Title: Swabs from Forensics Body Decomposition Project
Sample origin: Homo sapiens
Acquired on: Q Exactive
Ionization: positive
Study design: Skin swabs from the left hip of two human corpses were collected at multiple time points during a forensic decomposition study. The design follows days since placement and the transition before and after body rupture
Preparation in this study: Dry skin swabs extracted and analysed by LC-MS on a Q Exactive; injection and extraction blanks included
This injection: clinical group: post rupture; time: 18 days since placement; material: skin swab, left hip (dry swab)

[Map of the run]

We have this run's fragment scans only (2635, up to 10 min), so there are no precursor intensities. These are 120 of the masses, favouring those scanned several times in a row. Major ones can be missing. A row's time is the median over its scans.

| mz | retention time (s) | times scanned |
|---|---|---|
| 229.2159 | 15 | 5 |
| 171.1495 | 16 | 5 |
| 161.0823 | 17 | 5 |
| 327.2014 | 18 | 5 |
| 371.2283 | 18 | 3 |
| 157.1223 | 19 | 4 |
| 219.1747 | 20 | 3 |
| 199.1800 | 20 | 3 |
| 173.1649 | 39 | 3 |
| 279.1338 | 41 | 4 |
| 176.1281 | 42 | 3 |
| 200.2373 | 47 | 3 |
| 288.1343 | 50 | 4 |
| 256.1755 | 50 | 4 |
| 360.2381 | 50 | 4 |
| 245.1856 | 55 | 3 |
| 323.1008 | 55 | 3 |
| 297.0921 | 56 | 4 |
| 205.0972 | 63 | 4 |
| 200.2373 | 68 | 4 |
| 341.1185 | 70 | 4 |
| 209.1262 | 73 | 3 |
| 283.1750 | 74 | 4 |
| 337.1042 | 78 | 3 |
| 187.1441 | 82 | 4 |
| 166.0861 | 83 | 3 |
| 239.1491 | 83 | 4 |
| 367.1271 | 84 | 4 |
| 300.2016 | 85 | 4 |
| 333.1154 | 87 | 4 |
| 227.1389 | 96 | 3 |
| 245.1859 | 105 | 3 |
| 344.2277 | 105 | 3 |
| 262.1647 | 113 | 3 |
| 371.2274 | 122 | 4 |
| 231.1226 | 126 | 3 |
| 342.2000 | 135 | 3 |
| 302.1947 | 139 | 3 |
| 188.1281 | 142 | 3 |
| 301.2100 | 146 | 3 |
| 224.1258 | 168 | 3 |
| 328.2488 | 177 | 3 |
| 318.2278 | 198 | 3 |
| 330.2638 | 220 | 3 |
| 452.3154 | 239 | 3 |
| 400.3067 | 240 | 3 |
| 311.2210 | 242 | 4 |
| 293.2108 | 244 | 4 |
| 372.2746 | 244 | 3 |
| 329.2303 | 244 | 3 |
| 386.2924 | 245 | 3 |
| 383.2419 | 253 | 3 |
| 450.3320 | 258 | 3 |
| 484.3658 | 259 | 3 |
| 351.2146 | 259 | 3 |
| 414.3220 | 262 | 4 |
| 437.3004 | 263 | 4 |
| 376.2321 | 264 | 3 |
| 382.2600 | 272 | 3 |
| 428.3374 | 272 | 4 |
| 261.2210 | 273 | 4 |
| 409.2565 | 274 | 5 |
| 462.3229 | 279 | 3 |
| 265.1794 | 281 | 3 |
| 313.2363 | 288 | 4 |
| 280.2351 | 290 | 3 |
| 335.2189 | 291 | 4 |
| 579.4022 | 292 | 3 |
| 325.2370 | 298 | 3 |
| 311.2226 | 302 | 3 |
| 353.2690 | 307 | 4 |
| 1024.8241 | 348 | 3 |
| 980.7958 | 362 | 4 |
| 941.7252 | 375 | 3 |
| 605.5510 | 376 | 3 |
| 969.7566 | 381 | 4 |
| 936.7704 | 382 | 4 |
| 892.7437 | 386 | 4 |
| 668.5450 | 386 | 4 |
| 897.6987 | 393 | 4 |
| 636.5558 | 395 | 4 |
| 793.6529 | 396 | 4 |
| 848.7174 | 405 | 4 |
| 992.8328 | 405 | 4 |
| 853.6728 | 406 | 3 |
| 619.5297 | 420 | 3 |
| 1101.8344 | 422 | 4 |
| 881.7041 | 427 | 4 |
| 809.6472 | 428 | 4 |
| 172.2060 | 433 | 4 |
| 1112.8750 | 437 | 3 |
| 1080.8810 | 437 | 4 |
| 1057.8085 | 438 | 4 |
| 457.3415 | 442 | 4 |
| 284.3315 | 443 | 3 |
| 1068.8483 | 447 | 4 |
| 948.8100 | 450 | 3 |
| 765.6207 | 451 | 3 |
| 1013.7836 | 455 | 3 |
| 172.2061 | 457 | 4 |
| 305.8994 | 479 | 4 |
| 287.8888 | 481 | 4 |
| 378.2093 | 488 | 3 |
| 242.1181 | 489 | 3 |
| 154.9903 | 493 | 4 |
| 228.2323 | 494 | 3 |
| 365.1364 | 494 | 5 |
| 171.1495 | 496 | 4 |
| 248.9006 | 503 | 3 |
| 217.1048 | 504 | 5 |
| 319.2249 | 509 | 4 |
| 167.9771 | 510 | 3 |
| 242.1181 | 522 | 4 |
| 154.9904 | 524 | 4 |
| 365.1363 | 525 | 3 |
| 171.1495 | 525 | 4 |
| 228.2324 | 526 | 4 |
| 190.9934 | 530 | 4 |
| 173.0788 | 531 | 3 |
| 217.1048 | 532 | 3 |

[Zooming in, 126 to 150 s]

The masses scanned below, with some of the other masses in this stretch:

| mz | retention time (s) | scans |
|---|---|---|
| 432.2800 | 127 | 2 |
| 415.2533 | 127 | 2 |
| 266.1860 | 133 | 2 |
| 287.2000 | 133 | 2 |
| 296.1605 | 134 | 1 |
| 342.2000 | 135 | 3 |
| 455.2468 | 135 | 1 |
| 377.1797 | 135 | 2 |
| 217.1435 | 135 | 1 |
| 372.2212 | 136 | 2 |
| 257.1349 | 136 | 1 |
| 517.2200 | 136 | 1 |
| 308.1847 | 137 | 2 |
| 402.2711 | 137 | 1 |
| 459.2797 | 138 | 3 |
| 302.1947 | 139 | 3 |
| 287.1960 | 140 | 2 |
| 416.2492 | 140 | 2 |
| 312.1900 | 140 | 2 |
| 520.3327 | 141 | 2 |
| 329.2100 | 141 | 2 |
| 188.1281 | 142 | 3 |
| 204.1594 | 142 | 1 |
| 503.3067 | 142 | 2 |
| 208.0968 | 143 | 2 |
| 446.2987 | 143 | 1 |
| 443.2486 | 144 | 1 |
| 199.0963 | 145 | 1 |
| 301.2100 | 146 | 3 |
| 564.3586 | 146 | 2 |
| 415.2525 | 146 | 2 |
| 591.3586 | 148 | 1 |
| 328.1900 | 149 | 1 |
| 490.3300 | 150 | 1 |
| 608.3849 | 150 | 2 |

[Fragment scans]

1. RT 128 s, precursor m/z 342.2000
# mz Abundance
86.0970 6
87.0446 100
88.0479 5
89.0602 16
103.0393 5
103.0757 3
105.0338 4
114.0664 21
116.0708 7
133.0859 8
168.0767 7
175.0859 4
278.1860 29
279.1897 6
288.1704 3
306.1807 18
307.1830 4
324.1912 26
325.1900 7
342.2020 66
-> Losses from the precursor: H2O to 324.1912, 2 H2O to 306.1807, CH2O2 + H2O to 278.1860. By mass alone: 116.0708 C5H10NO2+, 114.0664 C4H8N3O+, 103.0393 C4H7O3+, 89.0602 C4H9O2+, 87.0446 C4H7O2+, 86.0970 C5H12N+. Possible markers: 89.0602 (polyethylene glycol unit). Formula: undetermined. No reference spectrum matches.

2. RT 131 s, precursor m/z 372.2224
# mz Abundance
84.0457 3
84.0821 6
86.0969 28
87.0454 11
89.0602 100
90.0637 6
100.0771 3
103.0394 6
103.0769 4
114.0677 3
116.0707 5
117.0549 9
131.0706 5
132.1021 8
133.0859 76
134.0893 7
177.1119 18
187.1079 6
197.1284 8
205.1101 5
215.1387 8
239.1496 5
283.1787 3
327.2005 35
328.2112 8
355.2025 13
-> Ion formula C15H34NO9+; adduct and structure open.
Peak formulas, by exact mass:
- 89.0602: C4H9O2+
- 103.0394: C4H7O3+
- 117.0549: C5H9O3+
- 131.0706: C6H11O3+
- 133.0859: C6H13O3+
- 177.1119: C8H17O4+
- 239.1496: C10H23O6+
- 327.2005: C14H31O8+ (CH3NO lost)

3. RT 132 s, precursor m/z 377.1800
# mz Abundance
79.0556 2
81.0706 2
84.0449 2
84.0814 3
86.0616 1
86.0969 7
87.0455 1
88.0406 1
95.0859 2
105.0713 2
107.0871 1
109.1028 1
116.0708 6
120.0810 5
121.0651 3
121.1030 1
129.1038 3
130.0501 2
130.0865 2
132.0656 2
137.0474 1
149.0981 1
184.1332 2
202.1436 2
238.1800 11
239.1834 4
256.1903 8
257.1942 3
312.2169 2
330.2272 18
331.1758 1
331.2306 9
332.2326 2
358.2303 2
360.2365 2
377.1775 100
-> By mass alone: 132.0656 C5H10NO3+, 130.0865 C6H12NO2+, 130.0501 C5H8NO3+, 121.0651 C8H9O+, 120.0810 C8H10N+, 116.0708 C5H10NO2+, 95.0859 C7H11+, 86.0969 C5H12N+, 84.0814 C5H10N+, 84.0449 C4H6NO+, 81.0706 C6H9+. Possible markers: 120.0810 (phenylalanine immonium), 86.0969 (leucine or isoleucine immonium). Formula: undetermined. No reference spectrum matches.

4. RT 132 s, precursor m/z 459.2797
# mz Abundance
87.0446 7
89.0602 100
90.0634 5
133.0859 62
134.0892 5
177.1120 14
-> Level 3: C20H42O11 | [M+H]+ | decaethylene glycol or isomer | OCCOCCOCCOCCOCCOCCOCCOCCOCCOCCO. Belongs to Organic oxygen compounds > Organooxygen compounds.
Peak formulas, by exact mass:
- 87.0446: C4H7O2+
- 89.0602: C4H9O2+
- 133.0859: C6H13O3+
- 177.1120: C8H17O4+

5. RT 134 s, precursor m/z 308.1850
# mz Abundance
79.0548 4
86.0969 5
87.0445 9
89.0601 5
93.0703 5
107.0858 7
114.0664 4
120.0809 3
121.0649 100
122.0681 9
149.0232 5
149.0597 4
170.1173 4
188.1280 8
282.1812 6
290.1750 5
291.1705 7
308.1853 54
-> Ion formula C17H26NO4+; adduct and structure open.
Peak formulas, by exact mass:
- 79.0548: C6H7+
- 86.0969: C5H12N+
- 87.0445: C4H7O2+
- 93.0703: C7H9+
- 107.0858: C8H11+
- 121.0649: C8H9O+
- 149.0232: C8H5O3+
- 149.0597: C9H9O2+
- 170.1173: C9H16NO2+
- 188.1280: C9H18NO3+
- 290.1750: C17H24NO3+ (H2O lost)
- 308.1853: C17H26NO4+ precursor

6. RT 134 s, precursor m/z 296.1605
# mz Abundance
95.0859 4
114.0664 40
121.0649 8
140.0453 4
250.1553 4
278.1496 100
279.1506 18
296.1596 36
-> C14H22N3O4+; most likely C14H21N3O4 as [M+H]+. No structure assigned.
Peak formulas, by exact mass:
- 114.0664: C4H8N3O+
- 121.0649: C8H9O+
- 140.0453: C5H6N3O2+
- 278.1496: C14H20N3O3+ (H2O lost)
- 296.1596: C14H22N3O4+ precursor

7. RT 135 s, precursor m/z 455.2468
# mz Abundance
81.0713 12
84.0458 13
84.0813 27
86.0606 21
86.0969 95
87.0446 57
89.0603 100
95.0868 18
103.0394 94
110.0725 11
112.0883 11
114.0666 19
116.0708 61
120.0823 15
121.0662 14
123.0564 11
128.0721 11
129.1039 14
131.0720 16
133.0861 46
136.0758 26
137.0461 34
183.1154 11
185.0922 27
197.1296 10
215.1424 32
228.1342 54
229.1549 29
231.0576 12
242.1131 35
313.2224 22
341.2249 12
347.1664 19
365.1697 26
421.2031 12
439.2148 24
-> By mass alone: 137.0461 C5H5N4O+, 136.0758 C8H10NO+, 133.0861 C6H13O3+, 116.0708 C5H10NO2+, 103.0394 C4H7O3+, 89.0603 C4H9O2+, 87.0446 C4H7O2+, 86.0969 C5H12N+, 86.0606 C4H8NO+, 84.0813 C5H10N+. Possible markers: 136.0758 (tyrosine immonium), 133.0861 (polyethylene glycol unit), 89.0603 (polyethylene glycol unit). Formula: undetermined. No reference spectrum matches.

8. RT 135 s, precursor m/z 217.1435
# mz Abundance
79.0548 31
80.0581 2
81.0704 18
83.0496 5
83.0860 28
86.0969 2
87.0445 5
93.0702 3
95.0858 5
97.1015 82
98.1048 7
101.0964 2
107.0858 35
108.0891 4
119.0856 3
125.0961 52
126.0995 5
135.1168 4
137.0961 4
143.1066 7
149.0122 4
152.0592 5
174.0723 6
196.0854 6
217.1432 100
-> A weak lead: MG 8:0;O, C11H22O5, [M+H-H2O]+.
Peak formulas, by exact mass:
- 79.0548: C6H7+
- 81.0704: C6H9+
- 83.0496: C5H7O+
- 83.0860: C6H11+
- 87.0445: C4H7O2+
- 95.0858: C7H11+
- 97.1015: C7H13+
- 107.0858: C8H11+
- 125.0961: C8H13O+ (C3H8O3 lost)
- 135.1168: C10H15+
- 137.0961: C9H13O+
- 143.1066: C8H15O2+ (C3H6O2 lost)
- 217.1432: C11H21O4+ precursor

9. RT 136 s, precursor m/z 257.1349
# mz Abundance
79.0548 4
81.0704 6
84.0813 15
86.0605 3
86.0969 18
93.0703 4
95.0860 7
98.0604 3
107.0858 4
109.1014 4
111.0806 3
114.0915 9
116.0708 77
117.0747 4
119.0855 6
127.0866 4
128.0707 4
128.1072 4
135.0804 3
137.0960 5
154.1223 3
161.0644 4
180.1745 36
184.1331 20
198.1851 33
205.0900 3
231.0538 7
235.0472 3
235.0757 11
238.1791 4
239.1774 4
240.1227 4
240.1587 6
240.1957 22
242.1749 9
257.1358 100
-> By mass alone: 119.0855 C9H11+, 107.0858 C8H11+, 95.0860 C7H11+, 93.0703 C7H9+, 81.0704 C6H9+, 79.0548 C6H7+. Formula: undetermined. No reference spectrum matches.

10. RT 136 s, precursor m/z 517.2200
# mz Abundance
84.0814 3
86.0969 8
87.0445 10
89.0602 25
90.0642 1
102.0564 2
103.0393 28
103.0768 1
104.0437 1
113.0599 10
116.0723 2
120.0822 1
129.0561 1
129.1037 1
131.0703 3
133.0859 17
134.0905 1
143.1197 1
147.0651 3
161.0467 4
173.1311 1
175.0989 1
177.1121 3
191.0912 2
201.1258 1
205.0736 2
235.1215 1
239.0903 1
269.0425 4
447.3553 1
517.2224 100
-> By mass alone: 131.0703 C6H11O3+, 113.0599 C6H9O2+, 103.0393 C4H7O3+, 89.0602 C4H9O2+, 87.0445 C4H7O2+, 86.0969 C5H12N+, 84.0814 C5H10N+. Possible markers: 89.0602 (polyethylene glycol unit), 86.0969 (leucine or isoleucine immonium). Formula: undetermined. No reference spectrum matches.

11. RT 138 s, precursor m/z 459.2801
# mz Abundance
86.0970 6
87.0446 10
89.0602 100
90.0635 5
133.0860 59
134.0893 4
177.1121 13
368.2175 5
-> Likely decaethylene glycol, OCCOCCOCCOCCOCCOCCOCCOCCOCCOCCO (C20H42O11, [M+H]+). Likely class: Organooxygen compounds.
Peak formulas, by exact mass:
- 87.0446: C4H7O2+
- 89.0602: C4H9O2+
- 133.0860: C6H13O3+
- 177.1121: C8H17O4+
Chance of each structure for C20H42O11 [M+H]+:
- 0.90 decaethylene glycol, OCCOCCOCCOCCOCCOCCOCCOCCOCCOCCO
- 0.10 something else

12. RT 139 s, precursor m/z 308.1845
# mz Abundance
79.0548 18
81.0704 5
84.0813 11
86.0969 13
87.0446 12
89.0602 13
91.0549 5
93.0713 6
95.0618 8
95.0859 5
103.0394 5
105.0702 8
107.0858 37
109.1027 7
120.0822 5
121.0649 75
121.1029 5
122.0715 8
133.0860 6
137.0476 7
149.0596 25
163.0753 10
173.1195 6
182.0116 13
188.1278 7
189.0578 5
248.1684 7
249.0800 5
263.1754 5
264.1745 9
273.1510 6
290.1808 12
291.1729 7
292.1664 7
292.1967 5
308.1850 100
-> C17H26NO4+; most likely C17H25NO4 as [M+H]+. No structure assigned.
Peak formulas, by exact mass:
- 79.0548: C6H7+
- 81.0704: C6H9+
- 84.0813: C5H10N+
- 86.0969: C5H12N+
- 87.0446: C4H7O2+
- 91.0549: C7H7+
- 95.0859: C7H11+
- 103.0394: C4H7O3+
- 105.0702: C8H9+
- 107.0858: C8H11+
- 121.0649: C8H9O+
- 149.0596: C9H9O2+
- 163.0753: C10H11O2+
- 188.1278: C9H18NO3+
- 308.1850: C17H26NO4+ precursor

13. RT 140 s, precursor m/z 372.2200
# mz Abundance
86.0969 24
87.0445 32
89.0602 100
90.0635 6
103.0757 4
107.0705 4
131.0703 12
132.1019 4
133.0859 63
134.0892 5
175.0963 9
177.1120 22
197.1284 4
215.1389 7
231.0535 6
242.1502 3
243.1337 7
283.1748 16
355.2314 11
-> Formula candidates: C19H34NO4S+ 0.71. The first would be C19H33NO4S as [M+H]+. If C19H34NO4S+: peaks explained: 175.0963 C8H15O4+, 132.1019 C6H14NO2+, 131.0703 C6H11O3+, 107.0705 C4H11O3+, 87.0445 C4H7O2+, 86.0969 C5H12N+. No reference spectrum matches.

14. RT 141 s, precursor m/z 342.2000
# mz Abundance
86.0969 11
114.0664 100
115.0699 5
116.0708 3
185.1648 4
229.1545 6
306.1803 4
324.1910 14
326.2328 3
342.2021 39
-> Losses from the precursor: H2O to 324.1910. By mass alone: 114.0664 C4H8N3O+, 86.0969 C5H12N+. Formula candidates: C14H29N3NaO5+ 0.14. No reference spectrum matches.

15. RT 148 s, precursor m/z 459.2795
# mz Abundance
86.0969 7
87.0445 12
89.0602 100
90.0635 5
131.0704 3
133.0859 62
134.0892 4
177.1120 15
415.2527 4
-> C20H42O11, [M+H]+: decaethylene glycol or an isomer (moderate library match). OCCOCCOCCOCCOCCOCCOCCOCCOCCOCCO. (Organic oxygen compounds > Organooxygen compounds).
Peak formulas, by exact mass:
- 87.0445: C4H7O2+
- 89.0602: C4H9O2+
- 131.0704: C6H11O3+
- 133.0859: C6H13O3+
- 177.1120: C8H17O4+
- 415.2527: C18H39O10+ (C2H4O lost)

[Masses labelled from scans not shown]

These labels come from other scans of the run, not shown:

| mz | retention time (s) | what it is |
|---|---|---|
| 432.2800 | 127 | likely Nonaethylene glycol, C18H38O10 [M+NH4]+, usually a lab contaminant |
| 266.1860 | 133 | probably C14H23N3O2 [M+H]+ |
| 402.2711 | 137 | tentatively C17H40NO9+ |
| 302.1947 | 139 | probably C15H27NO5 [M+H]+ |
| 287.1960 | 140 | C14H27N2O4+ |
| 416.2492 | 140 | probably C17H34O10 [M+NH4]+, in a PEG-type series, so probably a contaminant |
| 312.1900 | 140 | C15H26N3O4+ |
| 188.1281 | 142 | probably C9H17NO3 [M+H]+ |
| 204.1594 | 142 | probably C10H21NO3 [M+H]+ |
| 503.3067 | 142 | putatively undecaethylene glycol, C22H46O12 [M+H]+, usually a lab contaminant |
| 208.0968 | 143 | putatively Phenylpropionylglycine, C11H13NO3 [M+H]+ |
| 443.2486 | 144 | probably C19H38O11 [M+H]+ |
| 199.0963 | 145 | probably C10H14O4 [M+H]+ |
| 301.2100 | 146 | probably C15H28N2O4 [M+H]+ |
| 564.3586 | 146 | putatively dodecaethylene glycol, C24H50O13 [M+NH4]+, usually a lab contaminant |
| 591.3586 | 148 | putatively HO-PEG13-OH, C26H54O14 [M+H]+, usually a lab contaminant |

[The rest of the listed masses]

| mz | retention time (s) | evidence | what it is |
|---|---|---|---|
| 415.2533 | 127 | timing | probably [M+H]+ of the molecule that gives 432.2800 (likely Nonaethylene glycol), usually a lab contaminant |
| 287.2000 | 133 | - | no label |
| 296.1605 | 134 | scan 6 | probably C14H21N3O4 [M+H]+ |
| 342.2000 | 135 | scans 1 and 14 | no label |
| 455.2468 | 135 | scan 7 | no label |
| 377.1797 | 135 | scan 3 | no label |
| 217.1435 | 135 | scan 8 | tentatively MG 8:0;O, C11H22O5 [M+H-H2O]+ |
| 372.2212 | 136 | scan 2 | C15H34NO9+ |
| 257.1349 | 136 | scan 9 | no label |
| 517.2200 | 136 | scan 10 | no label |
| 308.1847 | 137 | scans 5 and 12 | probably C17H25NO4 [M+H]+ |
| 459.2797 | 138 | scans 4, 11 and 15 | likely decaethylene glycol, C20H42O11 [M+H]+, usually a lab contaminant |
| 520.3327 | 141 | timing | probably [M+NH4]+ of the molecule that gives 503.3067 (putatively undecaethylene glycol), usually a lab contaminant |
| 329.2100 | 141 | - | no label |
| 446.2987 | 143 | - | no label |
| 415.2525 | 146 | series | likely an ethoxylated polymer, one of a series with steps of C2H4O |
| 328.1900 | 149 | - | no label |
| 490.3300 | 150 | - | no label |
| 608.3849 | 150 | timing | probably [M+NH4]+ of the molecule that gives 591.3586 (putatively HO-PEG13-OH), usually a lab contaminant |

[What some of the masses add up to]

- At 127 s, 2 masses probably come from one molecule, likely Nonaethylene glycol (C18H38O10), usually a lab contaminant: 432.2800 [M+NH4]+ and 415.2533 [M+H]+.
- At 142 s, 2 masses probably come from one molecule, putatively undecaethylene glycol (C22H46O12), usually a lab contaminant: 503.3067 [M+H]+ and 520.3327 [M+NH4]+.
- At 148 s, 2 masses probably come from one molecule, putatively HO-PEG13-OH (C26H54O14), usually a lab contaminant: 591.3586 [M+H]+ and 608.3849 [M+NH4]+.